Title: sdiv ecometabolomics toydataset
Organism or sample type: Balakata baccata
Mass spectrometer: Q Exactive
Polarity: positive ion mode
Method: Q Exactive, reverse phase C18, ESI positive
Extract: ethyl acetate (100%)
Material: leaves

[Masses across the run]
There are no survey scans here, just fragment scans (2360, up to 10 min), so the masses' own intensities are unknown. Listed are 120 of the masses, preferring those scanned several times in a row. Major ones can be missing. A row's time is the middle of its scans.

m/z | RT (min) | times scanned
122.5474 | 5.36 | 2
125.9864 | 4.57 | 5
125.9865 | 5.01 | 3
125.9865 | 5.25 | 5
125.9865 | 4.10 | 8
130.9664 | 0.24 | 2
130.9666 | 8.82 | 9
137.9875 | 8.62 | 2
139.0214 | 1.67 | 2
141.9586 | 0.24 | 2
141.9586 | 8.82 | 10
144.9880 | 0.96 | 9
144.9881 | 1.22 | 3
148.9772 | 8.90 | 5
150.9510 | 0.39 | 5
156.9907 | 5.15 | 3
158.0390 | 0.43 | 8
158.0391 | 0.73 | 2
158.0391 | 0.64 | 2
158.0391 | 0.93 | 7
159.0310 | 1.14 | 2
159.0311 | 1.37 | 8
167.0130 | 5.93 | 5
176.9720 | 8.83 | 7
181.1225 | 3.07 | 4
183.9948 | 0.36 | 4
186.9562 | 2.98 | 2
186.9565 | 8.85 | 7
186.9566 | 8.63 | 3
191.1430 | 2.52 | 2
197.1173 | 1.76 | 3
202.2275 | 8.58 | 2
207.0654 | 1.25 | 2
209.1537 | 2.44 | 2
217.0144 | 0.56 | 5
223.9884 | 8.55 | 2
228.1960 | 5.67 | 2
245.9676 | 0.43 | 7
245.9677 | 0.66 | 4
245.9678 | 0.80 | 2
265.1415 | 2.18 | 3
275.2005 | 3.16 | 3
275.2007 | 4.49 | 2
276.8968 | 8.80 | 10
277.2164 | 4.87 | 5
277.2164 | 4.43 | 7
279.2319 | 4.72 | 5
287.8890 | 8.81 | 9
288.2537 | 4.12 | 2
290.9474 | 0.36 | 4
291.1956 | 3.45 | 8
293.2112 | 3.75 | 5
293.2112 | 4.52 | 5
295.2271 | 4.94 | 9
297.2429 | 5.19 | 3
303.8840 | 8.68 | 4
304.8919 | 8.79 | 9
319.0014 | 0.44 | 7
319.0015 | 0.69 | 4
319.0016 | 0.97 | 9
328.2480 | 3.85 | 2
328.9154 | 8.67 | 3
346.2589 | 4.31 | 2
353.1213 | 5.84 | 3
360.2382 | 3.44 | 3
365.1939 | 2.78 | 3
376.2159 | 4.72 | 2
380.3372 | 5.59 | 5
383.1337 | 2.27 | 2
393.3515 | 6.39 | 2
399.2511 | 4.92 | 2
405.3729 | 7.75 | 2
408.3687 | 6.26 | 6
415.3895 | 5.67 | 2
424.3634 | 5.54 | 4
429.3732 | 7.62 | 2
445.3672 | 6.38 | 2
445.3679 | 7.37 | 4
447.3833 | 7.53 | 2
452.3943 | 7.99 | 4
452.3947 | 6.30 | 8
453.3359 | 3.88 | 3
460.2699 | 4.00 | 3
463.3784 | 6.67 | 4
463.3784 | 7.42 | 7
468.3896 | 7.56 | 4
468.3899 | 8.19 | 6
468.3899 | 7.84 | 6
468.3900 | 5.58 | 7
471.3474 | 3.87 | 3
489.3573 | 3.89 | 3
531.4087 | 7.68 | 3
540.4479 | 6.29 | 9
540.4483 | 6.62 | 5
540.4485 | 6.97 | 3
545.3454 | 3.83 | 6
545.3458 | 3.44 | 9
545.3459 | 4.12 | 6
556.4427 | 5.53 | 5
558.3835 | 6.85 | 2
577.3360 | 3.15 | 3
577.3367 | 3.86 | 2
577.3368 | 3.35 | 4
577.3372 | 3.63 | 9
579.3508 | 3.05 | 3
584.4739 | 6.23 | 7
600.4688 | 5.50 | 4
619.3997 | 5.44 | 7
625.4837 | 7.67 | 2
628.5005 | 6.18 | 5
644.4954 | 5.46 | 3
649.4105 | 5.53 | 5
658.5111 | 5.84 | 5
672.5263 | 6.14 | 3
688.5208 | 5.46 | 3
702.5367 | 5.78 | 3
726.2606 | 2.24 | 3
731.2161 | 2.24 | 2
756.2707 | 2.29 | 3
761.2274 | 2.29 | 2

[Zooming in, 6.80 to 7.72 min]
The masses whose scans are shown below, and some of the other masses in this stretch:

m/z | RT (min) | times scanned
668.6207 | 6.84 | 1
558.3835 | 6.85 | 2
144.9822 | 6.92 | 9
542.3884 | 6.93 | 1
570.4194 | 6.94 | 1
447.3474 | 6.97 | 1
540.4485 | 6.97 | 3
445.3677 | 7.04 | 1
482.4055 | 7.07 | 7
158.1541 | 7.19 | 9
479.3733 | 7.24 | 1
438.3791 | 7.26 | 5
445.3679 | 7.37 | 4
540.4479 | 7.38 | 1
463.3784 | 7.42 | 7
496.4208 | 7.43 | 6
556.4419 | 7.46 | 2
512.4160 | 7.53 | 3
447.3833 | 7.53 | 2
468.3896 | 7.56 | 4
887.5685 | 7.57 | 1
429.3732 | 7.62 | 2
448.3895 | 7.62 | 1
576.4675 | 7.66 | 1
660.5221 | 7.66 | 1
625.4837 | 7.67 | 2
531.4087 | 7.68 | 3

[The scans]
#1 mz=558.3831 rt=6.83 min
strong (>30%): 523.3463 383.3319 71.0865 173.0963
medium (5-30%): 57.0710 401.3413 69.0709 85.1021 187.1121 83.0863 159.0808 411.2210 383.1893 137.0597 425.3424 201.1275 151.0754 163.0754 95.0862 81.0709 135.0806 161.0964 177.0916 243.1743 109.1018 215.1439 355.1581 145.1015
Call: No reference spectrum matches. No formula scored well. Precursor loses H2O + NH3 to 523.3463. Fragments with one fitting formula: 95.0862 C7H11+, 85.1021 C6H13+, 83.0863 C6H11+, 81.0709 C6H9+, 71.0865 C5H11+.

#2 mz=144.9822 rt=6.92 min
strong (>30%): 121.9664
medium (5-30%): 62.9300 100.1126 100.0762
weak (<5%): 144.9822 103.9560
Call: Reads as inorganic or metal-containing ion. A better scan would help confirm this. Estimated probability 0.77.

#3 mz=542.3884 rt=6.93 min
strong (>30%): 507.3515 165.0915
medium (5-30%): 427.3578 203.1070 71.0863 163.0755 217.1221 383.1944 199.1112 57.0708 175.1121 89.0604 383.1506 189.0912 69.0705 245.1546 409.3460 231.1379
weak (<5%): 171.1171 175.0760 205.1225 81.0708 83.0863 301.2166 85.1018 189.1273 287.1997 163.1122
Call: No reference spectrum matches. Formula candidates: C30H56NO5S+ 0.29. Precursor loses H2O + NH3 to 507.3515. Fragments with one fitting formula: 89.0604 C4H9O2+, 71.0863 C5H11+, 69.0705 C5H9+, 57.0708 C4H9+.

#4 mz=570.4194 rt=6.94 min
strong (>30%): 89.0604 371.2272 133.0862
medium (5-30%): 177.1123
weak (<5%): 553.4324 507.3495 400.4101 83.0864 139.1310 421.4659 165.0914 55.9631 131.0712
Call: Ion C28H60NO10+, likely [M+NH4]+ of C28H56O10; structure open. Estimated probability 0.97.

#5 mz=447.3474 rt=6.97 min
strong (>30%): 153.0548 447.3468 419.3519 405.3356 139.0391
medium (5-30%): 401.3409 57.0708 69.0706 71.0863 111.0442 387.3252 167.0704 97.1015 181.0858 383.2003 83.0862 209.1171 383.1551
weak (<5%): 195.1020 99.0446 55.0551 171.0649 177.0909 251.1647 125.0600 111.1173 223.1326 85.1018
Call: The ion is C28H47O4+. Estimated probability 0.92.

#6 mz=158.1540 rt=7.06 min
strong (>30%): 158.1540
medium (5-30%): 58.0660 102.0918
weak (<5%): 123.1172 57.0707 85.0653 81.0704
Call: [M+H]+ of C9H19NO, probably 2,2,6,6-Tetramethyl-4-piperidinol, CC1(C)CC(O)CC(C)(C)N1. Estimated probability 0.77.
Structure candidates for C9H19NO [M+H]+, most likely first: 77% 2,2,6,6-Tetramethyl-4-piperidinol, CC1(C)CC(O)CC(C)(C)N1; 23% none of these

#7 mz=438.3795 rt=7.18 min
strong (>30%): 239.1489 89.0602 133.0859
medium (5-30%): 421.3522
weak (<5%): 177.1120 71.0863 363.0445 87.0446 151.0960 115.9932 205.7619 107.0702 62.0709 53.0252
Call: Ion C23H52NO6+, likely [M+NH4]+ of C23H48O6; structure open. Estimated probability 0.94.
Structure candidates for C23H48O6 [M+NH4]+, most likely first: 22% 2-[2-[2-[2-(2-tridecoxyethoxy)ethoxy]ethoxy]ethoxy]ethanol, CCCCCCCCCCCCCOCCOCCOCCOCCOCCO; 5% CCCCCCCCCCCC(C)OCCOCCOCCOCCOCCO (in silico); 73% none of these

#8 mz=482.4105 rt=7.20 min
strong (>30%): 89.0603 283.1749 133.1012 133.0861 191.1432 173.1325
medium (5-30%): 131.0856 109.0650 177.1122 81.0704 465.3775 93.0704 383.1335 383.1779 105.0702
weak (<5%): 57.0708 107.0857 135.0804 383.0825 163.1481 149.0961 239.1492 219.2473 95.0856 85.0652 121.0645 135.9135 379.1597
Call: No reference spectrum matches. No formula scored well. Fragments with one fitting formula: 173.1325 C13H17+, 133.1012 C10H13+, 131.0856 C10H11+, 89.0603 C4H9O2+, 81.0704 C6H9+. Commonly read as 89.0603 (polyethylene glycol unit), though other structures fit.

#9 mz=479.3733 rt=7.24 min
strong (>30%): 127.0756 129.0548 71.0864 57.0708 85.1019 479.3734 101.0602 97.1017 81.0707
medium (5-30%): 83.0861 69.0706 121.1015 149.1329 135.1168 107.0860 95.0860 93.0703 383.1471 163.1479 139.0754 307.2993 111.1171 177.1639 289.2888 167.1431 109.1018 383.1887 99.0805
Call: Best ion formula, uncertain: C29H51O5+. Another ion of the same compound would help confirm this. Estimated probability 0.73.

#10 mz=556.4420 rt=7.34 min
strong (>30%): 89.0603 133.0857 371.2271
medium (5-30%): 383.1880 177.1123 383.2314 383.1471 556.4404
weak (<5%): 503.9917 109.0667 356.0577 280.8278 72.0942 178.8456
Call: Tentatively Octaethylene glycol monododecyl ether, CCCCCCCCCCCCOCCOCCOCCOCCOCCOCCOCCOCCO or a related isomer (C28H58O9, [M+NH4]+). Estimated probability 0.52.
Structure candidates for C28H58O9 [M+NH4]+, most likely first: 42% Octaethylene glycol monododecyl ether, CCCCCCCCCCCCOCCOCCOCCOCCOCCOCCOCCOCCO; 58% none of these

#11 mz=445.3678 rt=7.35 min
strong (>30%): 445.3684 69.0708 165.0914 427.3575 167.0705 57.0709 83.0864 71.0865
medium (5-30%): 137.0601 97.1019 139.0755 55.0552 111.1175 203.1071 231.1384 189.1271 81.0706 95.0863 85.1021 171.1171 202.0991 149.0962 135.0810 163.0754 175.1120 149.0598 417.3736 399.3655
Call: Fragment formulas: 427.3575 C29H47O2+, 167.0705 C9H11O3+, 165.0914 C10H13O2+, 69.0708 C5H9+. The ion is C29H49O3+. Estimated probability 1.00. Class: Prenol lipids.

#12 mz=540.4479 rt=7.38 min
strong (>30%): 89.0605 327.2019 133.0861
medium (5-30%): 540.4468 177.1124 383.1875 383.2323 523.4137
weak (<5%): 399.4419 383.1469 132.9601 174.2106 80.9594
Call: Tentatively CCCCCCCCCCCCCCOCCOCCOCCOCCOCCOCCOCCO or a related isomer (C28H58O8, [M+NH4]+). Estimated probability 0.60.

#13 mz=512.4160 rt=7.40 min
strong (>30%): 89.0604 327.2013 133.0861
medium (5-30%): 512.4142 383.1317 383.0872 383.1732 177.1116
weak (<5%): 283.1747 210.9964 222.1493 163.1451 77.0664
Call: Ion C26H58NO8+, likely [M+NH4]+ of C26H54O8; structure open. Estimated probability 0.94.

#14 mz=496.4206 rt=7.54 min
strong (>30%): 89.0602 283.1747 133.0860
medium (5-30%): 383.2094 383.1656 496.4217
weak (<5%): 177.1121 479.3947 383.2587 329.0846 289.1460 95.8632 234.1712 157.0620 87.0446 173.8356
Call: Fragment formulas: 479.3947 C26H55O7+, 283.1747 C12H27O7+. Ion C26H58NO7+, likely [M+NH4]+ of C26H54O7; structure open. Estimated probability 0.90. Class: Organooxygen compounds.

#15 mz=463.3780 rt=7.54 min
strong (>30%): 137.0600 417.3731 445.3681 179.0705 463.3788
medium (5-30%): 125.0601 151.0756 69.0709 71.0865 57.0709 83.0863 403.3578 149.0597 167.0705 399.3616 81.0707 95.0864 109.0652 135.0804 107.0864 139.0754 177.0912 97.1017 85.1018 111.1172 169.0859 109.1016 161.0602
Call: Peaks explained: 445.3681 C29H49O3+, 417.3731 C28H49O2+, 179.0705 C10H11O3+, 151.0756 C9H11O2+, 137.0600 C8H9O2+, 125.0601 C7H9O2+. Best ion formula, uncertain: C29H51O4+. Estimated probability 0.67.

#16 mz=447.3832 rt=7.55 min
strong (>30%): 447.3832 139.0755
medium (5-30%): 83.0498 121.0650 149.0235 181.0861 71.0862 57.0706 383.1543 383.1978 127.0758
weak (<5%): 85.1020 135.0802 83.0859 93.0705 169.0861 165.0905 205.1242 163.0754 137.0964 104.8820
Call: Ion C29H51O3+, likely [M+H]+ of C29H50O3; structure open. Estimated probability 0.83.
Structure candidates for C29H50O3 [M+H]+, most likely first: 11% CC1=C(C)C(=O)C2(CCC(C)CCCC(C)CCCC(C)CCCC(C)C)OC2(C)C1=O; 8% Tocopherylquinone, CC1=C(C)C(=O)C(CCC(C)(O)CCCC(C)CCCC(C)CCCC(C)C)=C(C)C1=O; 5% CC1=C(C)C2=C(CCC(C)(CCCC(C)CCCC(C)CCCC(C)C)O2)C(C)(O)C1=O; 76% none of these

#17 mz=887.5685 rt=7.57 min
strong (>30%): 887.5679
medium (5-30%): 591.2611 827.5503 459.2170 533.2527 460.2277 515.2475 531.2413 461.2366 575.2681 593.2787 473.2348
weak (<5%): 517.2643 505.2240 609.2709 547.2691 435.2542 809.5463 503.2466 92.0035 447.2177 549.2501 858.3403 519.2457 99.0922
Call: Best ion formula, uncertain: C55H75N4O6+. Estimated probability 0.58.

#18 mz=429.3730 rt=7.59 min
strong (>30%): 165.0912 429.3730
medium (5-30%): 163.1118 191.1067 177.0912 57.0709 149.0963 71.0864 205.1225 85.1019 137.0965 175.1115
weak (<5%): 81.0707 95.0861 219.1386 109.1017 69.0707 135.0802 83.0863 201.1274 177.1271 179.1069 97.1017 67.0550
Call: The ion is C29H49O2+. Estimated probability 0.98.

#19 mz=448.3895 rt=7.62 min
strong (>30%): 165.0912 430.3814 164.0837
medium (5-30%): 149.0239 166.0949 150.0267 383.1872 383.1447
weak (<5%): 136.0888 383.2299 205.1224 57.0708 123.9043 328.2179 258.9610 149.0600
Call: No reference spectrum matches. Formula candidates: C27H50N3O2+ 0.75. The first would be C27H49N3O2 as [M+H]+. Assuming C27H50N3O2+: assigned ions: 430.3814 C27H48N3O+, 165.0912 C10H13O2+. Precursor loses H2O to 430.3814.

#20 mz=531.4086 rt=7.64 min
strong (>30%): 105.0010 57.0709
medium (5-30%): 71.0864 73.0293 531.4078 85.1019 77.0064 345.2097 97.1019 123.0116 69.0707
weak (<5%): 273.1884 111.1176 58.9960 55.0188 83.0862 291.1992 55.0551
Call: Level 3: C30H58O5S | [M+H]+ | CCCCCCCCCCCCOC(=O)CCSCCC(=O)OCCCCCCC(O)CCCCC or isomer Chain isomers are possible.

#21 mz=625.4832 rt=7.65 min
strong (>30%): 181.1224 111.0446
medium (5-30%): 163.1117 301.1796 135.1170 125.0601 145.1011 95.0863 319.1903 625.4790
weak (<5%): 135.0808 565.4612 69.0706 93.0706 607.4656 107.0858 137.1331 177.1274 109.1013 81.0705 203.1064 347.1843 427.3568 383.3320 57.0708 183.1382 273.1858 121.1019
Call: Best ion formula, uncertain: C40H65O5+. Estimated probability 0.78.

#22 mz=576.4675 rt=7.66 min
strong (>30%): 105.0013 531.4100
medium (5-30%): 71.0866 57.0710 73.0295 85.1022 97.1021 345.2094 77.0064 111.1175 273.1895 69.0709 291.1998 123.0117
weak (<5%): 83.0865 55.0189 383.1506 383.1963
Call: Assigned product ions: 531.4100 C30H59O5S+, 105.0013 C3H5O2S+, 71.0866 C5H11+. Ion C32H66NO5S+, likely [M+NH4]+ of C32H62O5S; structure open. Estimated probability 0.91.
Structure candidates for C32H62O5S [M+NH4]+, most likely first: 20% CCCCCCCCCCCCCCOC(=O)CCS(=O)CCC(=O)OCCCCCCCCCCCC (in silico); 80% none of these

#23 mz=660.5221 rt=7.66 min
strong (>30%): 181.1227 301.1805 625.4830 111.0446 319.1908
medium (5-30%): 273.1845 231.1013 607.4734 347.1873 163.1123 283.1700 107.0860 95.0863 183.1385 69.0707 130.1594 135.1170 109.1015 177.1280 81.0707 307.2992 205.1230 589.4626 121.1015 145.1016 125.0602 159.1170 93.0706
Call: Peaks explained: 301.1805 C19H25O3+, 181.1227 C11H17O2+. Best ion formula, uncertain: C40H70NO6+. Estimated probability 0.59.
Structure candidates for C40H66O6 [M+NH4]+, most likely first: 11% Cc1c(C)c2c(c(C)c1OCC(=O)CC(CCC(=O)C(C)C)C(=O)O)CCC(C)(CCCC(C)CCCC(C)CCCC(C)C)O2; 89% none of these

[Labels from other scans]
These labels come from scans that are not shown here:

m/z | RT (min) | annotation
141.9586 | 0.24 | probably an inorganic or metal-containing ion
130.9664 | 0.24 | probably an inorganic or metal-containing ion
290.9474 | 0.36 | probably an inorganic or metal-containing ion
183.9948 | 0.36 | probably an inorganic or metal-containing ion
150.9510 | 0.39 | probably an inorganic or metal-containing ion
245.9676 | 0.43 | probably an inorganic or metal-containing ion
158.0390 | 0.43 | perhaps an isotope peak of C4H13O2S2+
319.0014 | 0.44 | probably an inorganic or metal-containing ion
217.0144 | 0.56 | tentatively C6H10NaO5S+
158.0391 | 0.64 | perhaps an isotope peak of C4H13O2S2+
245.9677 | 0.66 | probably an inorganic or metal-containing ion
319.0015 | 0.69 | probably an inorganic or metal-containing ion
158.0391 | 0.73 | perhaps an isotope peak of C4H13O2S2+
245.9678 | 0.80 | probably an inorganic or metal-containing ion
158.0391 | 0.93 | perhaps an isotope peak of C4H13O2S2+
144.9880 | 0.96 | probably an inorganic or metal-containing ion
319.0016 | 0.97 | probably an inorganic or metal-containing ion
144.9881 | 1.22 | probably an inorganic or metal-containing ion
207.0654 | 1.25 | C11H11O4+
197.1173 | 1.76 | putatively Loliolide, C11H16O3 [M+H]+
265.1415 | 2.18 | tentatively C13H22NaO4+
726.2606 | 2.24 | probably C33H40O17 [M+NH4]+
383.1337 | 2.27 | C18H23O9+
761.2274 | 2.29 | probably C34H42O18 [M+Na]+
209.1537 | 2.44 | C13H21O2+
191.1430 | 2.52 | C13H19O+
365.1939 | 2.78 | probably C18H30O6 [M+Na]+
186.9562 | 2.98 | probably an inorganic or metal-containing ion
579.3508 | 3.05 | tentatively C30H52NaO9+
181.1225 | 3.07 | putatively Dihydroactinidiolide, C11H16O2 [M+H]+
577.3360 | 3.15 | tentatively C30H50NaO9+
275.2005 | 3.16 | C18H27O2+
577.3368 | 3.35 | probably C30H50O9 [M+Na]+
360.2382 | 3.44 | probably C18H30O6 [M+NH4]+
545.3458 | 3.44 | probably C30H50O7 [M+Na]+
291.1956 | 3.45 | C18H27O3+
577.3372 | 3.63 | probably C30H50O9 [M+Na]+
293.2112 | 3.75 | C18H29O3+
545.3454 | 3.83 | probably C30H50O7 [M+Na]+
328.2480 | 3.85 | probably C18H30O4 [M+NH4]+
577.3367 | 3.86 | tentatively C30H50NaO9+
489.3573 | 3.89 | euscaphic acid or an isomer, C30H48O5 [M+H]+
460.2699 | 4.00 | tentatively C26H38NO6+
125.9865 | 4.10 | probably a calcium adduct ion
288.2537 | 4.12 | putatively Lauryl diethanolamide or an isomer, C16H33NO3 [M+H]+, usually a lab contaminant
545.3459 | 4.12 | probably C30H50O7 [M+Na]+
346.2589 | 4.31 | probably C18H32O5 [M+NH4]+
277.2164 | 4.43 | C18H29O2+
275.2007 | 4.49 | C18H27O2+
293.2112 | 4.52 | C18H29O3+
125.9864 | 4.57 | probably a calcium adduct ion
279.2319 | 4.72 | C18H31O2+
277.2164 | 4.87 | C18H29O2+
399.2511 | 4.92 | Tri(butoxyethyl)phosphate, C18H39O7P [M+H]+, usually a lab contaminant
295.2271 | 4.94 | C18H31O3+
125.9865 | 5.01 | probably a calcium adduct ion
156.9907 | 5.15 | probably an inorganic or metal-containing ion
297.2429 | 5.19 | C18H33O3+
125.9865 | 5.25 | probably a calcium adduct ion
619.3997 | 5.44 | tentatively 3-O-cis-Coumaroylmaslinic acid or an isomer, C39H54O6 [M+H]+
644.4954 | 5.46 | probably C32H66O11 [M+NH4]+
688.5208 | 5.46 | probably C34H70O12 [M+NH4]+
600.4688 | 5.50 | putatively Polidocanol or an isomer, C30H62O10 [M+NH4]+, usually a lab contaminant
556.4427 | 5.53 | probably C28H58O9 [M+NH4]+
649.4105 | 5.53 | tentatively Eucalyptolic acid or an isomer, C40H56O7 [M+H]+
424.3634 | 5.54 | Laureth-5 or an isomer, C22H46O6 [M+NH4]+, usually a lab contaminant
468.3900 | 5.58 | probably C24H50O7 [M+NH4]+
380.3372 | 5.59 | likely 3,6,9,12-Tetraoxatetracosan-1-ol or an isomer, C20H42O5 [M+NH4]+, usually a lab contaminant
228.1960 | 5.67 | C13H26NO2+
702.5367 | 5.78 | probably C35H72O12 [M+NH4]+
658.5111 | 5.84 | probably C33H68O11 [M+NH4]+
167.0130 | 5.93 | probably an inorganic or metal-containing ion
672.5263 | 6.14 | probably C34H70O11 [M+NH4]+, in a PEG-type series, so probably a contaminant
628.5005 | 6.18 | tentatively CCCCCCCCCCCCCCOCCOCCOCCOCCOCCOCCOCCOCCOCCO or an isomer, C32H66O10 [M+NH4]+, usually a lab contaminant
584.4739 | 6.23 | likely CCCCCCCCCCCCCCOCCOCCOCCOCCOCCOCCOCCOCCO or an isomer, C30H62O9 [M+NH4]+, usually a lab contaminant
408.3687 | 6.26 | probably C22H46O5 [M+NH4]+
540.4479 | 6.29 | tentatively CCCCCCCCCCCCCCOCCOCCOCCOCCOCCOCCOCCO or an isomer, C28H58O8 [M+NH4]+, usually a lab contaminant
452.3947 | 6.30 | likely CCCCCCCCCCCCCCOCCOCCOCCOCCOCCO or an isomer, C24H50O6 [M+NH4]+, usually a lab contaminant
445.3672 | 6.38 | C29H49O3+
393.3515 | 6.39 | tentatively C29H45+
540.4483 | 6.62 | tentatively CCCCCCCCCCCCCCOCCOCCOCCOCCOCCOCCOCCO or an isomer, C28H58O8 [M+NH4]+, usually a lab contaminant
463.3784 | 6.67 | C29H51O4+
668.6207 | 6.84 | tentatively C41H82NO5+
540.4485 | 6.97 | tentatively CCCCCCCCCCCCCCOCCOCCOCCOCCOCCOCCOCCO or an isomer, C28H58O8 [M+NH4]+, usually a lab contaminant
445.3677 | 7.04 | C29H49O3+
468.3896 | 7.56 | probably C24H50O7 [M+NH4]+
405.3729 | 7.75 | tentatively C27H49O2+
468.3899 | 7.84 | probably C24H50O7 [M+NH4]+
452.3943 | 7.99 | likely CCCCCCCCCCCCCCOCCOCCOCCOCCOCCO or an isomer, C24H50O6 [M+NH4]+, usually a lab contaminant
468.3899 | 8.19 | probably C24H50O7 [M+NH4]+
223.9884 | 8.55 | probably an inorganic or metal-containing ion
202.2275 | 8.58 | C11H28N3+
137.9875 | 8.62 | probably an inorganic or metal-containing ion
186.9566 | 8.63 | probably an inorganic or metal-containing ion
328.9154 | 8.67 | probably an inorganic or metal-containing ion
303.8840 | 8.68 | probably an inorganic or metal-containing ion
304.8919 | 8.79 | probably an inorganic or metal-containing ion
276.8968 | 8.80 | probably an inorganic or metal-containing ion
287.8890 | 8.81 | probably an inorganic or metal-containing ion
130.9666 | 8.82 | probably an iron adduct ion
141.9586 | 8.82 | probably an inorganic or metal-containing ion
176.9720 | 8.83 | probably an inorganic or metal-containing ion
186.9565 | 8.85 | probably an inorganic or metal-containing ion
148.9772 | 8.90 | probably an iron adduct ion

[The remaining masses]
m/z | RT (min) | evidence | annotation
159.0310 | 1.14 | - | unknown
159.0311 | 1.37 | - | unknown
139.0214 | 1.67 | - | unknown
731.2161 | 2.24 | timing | probably [M+Na]+ of the molecule that gives 726.2606 (C33H40O17)
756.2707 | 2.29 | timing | probably [M+NH4]+ of the molecule that gives 761.2274 (C34H42O18)
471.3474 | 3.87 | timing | probably [M+H-H2O]+ of the molecule that gives 489.3573 (euscaphic acid or an isomer)
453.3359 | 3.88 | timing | probably [M+H-2H2O]+ of the molecule that gives 489.3573 (euscaphic acid or an isomer)
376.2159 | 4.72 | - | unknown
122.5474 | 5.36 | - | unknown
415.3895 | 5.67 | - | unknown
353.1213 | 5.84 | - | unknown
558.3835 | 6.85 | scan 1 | unknown
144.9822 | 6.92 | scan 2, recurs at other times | probably an inorganic or metal-containing ion (perhaps background, or a peak's tail)
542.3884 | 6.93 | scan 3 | unknown
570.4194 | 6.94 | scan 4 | probably C28H56O10 [M+NH4]+
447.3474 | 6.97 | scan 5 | C28H47O4+
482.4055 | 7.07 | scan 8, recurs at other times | unknown (perhaps background, or a peak's tail)
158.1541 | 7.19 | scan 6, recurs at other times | likely 2,2,6,6-Tetramethyl-4-piperidinol, C9H19NO [M+H]+, usually a lab contaminant (perhaps background, or a peak's tail)
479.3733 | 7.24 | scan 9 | tentatively C29H51O5+
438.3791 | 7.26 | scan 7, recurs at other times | probably C23H48O6 [M+NH4]+ (perhaps background, or a peak's tail)
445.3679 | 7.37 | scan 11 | C29H49O3+
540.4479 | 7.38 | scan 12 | tentatively CCCCCCCCCCCCCCOCCOCCOCCOCCOCCOCCOCCO or an isomer, C28H58O8 [M+NH4]+, usually a lab contaminant
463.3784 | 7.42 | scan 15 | tentatively C29H51O4+
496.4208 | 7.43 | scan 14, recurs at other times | probably C26H54O7 [M+NH4]+ (perhaps background, or a peak's tail)
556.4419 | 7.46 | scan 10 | tentatively Octaethylene glycol monododecyl ether or an isomer, C28H58O9 [M+NH4]+, usually a lab contaminant
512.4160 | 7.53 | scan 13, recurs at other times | probably C26H54O8 [M+NH4]+ (perhaps background, or a peak's tail)
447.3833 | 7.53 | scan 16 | probably C29H50O3 [M+H]+
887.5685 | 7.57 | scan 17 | tentatively C55H75N4O6+
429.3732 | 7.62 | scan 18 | C29H49O2+
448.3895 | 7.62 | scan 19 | unknown
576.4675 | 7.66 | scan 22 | probably C32H62O5S [M+NH4]+
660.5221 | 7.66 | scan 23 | tentatively C40H70NO6+
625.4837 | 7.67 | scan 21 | tentatively C40H65O5+
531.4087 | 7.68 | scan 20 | tentatively CCCCCCCCCCCCOC(=O)CCSCCC(=O)OCCCCCCC(O)CCCCC or an isomer, C30H58O5S [M+H]+, usually a lab contaminant

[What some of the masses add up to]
- At 2.24 min, 2 masses probably come from one molecule, C33H40O17: 726.2606 [M+NH4]+ and 731.2161 [M+Na]+.
- At 2.29 min, 2 masses probably come from one molecule, C34H42O18: 761.2274 [M+Na]+ and 756.2707 [M+NH4]+.
- At 3.89 min, 3 masses probably come from one molecule, euscaphic acid or an isomer (C30H48O5): 489.3573 [M+H]+, 471.3474 [M+H-H2O]+ and 453.3359 [M+H-2H2O]+.